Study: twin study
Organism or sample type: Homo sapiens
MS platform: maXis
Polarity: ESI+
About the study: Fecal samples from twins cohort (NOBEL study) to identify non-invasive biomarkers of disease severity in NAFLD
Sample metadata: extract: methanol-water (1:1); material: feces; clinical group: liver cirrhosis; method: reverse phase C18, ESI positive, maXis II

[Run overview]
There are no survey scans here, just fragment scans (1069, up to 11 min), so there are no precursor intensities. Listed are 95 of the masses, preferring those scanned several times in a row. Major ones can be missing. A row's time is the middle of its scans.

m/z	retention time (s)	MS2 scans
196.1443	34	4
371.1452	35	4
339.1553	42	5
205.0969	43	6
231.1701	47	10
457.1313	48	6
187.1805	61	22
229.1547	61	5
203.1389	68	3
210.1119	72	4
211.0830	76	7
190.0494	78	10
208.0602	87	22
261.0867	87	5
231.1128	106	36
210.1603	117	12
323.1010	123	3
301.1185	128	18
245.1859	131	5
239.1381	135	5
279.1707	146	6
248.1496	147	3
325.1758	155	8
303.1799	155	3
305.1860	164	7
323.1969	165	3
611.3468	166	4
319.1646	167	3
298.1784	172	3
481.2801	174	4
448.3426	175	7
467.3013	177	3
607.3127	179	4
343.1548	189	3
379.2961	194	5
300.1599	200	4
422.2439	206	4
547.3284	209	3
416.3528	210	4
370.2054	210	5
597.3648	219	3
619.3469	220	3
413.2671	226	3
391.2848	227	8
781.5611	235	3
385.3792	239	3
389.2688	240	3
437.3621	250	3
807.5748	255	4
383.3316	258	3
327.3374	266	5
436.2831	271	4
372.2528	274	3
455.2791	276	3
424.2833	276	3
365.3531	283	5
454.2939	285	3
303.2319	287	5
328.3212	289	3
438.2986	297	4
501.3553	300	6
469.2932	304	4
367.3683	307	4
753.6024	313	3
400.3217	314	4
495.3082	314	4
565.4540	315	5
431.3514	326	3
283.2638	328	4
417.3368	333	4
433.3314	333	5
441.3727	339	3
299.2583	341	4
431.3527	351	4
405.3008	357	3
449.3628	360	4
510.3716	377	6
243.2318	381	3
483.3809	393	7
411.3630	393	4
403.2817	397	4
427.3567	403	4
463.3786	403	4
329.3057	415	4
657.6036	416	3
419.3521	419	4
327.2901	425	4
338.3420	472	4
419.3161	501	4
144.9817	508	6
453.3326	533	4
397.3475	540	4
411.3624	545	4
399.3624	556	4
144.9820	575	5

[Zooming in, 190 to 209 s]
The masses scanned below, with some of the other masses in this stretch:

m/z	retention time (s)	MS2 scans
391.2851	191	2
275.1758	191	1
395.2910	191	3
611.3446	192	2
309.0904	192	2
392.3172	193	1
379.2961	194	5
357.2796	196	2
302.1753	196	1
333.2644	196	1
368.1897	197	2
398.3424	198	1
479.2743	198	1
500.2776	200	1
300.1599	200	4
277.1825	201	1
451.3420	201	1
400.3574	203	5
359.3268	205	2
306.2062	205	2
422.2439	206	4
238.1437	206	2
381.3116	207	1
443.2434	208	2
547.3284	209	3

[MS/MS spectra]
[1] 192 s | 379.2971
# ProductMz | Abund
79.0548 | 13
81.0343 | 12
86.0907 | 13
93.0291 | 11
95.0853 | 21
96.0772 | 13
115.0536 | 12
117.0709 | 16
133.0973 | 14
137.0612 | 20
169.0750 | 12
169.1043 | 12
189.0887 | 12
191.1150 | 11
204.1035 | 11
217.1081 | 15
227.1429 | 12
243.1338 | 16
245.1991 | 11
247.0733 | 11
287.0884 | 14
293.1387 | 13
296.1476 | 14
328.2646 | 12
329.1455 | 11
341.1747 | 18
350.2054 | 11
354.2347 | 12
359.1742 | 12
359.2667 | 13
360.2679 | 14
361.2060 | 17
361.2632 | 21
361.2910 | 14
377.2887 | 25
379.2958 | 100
Ion formula probably C22H39N2O3+. This scan alone may not settle the call.

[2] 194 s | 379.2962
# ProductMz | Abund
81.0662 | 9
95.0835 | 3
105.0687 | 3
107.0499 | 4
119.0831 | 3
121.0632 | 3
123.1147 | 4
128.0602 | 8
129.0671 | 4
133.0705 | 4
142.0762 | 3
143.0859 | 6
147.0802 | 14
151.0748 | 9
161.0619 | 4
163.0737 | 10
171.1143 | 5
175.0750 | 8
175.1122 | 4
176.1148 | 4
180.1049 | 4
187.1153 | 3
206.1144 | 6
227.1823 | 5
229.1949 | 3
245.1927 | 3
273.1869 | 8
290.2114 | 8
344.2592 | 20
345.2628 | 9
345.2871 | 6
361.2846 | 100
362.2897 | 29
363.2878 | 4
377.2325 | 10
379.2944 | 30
Ion formula probably C22H39N2O3+. This scan alone may not settle the call. (p = 0.77).
Fragment ions:
  m/z 379.2944 C22H39N2O3+ precursor
  m/z 361.2846 C22H37N2O2+
  m/z 290.2114 C18H28NO2+
  m/z 175.1122 C12H15O+
  m/z 175.0750 C11H11O2+
  m/z 151.0748 C9H11O2+
  m/z 147.0802 C10H11O+
  m/z 143.0859 C11H11+

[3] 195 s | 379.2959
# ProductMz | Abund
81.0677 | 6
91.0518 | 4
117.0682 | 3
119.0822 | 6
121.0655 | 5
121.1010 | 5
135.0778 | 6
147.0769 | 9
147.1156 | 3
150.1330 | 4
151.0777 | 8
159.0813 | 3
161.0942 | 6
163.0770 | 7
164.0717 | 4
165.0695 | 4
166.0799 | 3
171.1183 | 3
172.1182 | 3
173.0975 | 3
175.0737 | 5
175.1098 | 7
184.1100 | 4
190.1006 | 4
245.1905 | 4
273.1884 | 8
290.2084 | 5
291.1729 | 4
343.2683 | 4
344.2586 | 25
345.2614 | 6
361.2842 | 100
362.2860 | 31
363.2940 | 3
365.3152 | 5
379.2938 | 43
Ion formula probably C22H39N2O3+. This scan alone may not settle the call. (p = 0.79).
Fragment ions:
  m/z 379.2938 C22H39N2O3+ precursor
  m/z 361.2842 C22H37N2O2+
  m/z 344.2586 C22H34NO2+
  m/z 165.0695 C13H9+
  m/z 147.0769 C5H11N2O3+
  m/z 121.1010 C9H13+

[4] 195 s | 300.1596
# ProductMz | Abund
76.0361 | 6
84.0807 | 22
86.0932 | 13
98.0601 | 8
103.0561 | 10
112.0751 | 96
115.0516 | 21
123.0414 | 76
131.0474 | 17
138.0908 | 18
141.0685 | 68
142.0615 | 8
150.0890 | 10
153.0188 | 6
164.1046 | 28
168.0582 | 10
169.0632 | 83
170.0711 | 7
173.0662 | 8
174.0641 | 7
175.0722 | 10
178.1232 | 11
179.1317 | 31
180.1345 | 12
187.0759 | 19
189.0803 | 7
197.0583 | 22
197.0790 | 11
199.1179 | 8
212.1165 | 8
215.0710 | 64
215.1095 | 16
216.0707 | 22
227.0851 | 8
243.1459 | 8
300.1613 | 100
Low-mass fragments fit 138.0908 C8H12NO+, 112.0751 C6H10NO+, 98.0601 C5H8NO+, 84.0807 C5H10N+. No confident formula. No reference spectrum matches.

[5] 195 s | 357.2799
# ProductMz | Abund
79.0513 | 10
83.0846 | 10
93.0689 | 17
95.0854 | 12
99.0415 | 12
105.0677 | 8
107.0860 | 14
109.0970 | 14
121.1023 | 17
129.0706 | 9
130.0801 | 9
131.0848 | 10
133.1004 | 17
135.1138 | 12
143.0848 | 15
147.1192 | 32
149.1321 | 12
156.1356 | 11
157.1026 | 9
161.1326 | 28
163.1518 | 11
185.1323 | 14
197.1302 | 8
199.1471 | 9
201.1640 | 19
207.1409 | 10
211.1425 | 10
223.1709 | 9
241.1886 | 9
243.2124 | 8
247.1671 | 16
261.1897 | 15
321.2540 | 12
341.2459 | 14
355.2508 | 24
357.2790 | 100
Ion formula probably C24H37O2+.

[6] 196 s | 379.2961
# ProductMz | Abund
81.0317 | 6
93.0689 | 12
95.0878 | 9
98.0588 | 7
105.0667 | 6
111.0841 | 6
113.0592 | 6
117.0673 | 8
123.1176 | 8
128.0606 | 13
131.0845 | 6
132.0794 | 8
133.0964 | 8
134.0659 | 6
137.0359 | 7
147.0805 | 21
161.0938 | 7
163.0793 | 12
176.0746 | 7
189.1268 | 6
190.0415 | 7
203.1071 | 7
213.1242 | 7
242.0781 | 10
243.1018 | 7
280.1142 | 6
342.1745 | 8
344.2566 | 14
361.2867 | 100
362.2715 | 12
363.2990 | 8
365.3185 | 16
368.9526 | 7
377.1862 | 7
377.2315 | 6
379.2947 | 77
Ion formula probably C22H39N2O3+. This scan alone may not settle the call.

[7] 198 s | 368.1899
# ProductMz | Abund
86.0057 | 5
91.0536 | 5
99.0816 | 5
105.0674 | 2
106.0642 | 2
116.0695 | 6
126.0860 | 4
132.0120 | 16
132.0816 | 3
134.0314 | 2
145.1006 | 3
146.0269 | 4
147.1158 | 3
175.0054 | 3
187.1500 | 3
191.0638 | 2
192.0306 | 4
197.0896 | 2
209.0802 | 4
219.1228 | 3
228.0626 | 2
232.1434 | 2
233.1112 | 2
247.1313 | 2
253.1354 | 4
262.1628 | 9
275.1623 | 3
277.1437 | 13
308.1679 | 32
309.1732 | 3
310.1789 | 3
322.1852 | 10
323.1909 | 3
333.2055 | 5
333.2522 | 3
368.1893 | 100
Ion formula probably C19H30NO4S+. This scan alone may not settle the call.

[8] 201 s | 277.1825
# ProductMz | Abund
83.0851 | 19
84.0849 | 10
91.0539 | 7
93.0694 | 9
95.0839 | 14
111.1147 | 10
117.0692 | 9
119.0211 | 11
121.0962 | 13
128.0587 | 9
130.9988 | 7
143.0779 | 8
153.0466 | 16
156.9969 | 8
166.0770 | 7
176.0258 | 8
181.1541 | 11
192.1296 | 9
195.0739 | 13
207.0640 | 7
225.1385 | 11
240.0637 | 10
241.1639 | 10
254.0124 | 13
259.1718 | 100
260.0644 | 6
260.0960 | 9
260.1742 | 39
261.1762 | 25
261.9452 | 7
Losses from the precursor: H2O to 259.1718. Low-mass fragments fit 121.0962 C4H13N2O2+, 83.0851 C6H11+. No confident formula. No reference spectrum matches.

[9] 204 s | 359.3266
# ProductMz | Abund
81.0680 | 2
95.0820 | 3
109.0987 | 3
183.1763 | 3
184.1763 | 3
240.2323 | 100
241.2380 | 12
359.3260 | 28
Ion formula probably C20H43N2O3+. The call may need more than this one scan. (p = 0.51).
Fragment ions:
  m/z 359.3260 C20H43N2O3+ precursor
  m/z 240.2323 C15H30NO+

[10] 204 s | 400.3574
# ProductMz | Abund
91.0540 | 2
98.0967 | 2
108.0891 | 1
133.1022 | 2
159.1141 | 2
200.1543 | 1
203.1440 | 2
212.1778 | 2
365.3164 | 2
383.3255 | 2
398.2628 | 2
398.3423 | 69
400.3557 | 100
Ion formula probably C27H46NO+.

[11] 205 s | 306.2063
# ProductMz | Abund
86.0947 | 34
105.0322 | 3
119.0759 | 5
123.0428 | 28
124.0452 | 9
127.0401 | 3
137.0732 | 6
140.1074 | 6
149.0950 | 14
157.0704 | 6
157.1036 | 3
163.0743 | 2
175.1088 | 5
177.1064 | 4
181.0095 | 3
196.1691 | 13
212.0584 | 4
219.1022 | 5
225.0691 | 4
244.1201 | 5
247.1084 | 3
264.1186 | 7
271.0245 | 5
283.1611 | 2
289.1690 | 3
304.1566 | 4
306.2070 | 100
Ion formula probably C18H28NO3+.

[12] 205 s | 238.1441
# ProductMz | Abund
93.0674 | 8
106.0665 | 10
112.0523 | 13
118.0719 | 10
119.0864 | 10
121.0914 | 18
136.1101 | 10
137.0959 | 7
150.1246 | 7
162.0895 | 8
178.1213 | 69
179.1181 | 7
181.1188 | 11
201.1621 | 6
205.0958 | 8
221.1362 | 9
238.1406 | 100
Losses from the precursor: C2H4O2 to 178.1213. Low-mass fragments fit 137.0959 C9H13O+. No confident formula. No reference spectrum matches.

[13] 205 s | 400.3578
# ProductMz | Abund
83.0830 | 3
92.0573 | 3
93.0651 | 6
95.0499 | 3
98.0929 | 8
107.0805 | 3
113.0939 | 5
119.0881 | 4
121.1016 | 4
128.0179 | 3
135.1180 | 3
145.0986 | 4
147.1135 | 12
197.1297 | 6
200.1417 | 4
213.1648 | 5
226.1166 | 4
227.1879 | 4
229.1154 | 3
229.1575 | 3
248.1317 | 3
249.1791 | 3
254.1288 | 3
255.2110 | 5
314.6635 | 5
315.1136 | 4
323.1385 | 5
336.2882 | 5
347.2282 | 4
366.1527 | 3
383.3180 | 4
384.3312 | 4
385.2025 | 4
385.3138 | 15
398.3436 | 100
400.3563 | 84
Ion formula probably C27H46NO+. This scan alone may not settle the call.

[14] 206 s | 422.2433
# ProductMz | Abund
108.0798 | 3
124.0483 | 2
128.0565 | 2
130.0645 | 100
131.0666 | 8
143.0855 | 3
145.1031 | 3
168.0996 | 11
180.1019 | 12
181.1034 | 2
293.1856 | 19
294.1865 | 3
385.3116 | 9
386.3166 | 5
C25H32N3O3+; most likely C25H31N3O3 as [M+H]+. No structure assigned. This scan alone may not settle the call. (p = 0.88).
Fragment ions:
  m/z 293.1856 C16H25N2O3+
  m/z 180.1019 C10H14NO2+
  m/z 130.0645 C9H8N+

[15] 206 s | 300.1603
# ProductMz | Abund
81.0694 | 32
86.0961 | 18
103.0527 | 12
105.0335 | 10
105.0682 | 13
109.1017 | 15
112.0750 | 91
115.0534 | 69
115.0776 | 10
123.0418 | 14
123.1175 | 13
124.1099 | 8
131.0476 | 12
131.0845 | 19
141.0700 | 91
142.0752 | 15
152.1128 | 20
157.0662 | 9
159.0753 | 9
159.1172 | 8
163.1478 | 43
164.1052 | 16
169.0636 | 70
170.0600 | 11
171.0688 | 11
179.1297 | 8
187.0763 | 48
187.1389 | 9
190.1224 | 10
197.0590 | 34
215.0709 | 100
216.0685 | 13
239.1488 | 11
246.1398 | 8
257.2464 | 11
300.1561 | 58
Low-mass fragments fit 163.1478 C12H19+, 141.0700 C11H9+, 115.0534 C9H7+, 112.0750 C6H10NO+, 86.0961 C5H12N+, 81.0694 C6H9+. No confident formula. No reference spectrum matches.

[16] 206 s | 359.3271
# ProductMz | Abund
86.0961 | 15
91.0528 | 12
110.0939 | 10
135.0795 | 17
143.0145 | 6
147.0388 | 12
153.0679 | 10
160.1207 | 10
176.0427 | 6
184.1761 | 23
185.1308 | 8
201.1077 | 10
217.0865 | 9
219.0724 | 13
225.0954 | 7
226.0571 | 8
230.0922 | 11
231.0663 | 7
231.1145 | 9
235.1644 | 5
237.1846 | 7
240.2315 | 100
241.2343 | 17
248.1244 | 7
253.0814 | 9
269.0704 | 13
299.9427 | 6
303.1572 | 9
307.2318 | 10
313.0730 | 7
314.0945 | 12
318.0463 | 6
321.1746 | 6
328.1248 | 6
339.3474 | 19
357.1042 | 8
Low-mass fragments fit 86.0961 C5H12N+. Tentative formulas, best first: C20H43N2O3+, score 0.10. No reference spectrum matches.

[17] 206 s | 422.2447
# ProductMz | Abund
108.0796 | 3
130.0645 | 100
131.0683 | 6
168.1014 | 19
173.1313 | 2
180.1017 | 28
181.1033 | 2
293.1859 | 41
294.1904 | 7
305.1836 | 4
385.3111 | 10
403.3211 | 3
C25H32N3O3+; most likely C25H31N3O3 as [M+H]+. No structure assigned. (p = 0.89).
Fragment ions:
  m/z 293.1859 C16H25N2O3+
  m/z 180.1017 C10H14NO2+
  m/z 168.1014 C9H14NO2+
  m/z 130.0645 C9H8N+

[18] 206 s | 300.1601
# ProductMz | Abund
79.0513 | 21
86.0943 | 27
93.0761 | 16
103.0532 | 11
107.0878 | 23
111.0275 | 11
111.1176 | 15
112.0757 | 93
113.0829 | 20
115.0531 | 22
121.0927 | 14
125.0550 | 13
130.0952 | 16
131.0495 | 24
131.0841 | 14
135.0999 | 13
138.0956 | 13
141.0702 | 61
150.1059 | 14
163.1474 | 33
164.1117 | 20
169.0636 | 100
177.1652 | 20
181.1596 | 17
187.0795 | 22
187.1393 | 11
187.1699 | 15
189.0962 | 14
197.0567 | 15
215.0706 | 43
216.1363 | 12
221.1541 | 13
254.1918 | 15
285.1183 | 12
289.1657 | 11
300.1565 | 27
Ion formula probably C18H22NO3+.

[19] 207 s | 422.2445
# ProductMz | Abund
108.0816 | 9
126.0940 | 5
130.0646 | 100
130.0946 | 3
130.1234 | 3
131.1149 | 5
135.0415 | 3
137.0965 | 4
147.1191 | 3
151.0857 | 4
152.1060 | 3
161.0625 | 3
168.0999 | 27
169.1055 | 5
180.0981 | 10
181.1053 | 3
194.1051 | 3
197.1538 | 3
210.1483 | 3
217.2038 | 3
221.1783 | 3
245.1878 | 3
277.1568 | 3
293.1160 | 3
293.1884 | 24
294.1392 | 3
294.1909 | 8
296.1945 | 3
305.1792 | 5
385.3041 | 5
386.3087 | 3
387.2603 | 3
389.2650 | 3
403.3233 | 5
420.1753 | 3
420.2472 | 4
C25H32N3O3+; most likely C25H31N3O3 as [M+H]+. No structure assigned. This scan alone may not settle the call. (p = 0.86).
Fragment ions:
  m/z 293.1884 C21H25O+
  m/z 151.0857 C8H11N2O+
  m/z 130.0646 C9H8N+

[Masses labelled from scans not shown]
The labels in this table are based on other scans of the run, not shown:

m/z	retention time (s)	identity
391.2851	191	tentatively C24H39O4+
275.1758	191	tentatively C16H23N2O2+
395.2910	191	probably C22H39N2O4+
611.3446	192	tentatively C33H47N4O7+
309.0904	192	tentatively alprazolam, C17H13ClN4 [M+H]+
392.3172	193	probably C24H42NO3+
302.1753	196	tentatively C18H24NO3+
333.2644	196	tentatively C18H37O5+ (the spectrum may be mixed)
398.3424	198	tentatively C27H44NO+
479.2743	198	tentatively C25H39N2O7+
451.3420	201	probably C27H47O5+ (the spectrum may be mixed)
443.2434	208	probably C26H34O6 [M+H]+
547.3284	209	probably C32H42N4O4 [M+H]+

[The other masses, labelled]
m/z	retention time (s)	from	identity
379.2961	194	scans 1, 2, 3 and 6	tentatively C22H39N2O3+
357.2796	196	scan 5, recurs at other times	tentatively C24H37O2+ (perhaps background, or a peak's tail)
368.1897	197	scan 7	tentatively C19H30NO4S+
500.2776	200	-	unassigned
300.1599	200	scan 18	tentatively C18H22NO3+
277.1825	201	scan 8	unassigned
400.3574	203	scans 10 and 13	tentatively C27H46NO+
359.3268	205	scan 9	tentatively C20H43N2O3+
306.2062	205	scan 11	tentatively C18H28NO3+
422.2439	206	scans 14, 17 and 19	probably C25H31N3O3 [M+H]+
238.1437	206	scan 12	unassigned
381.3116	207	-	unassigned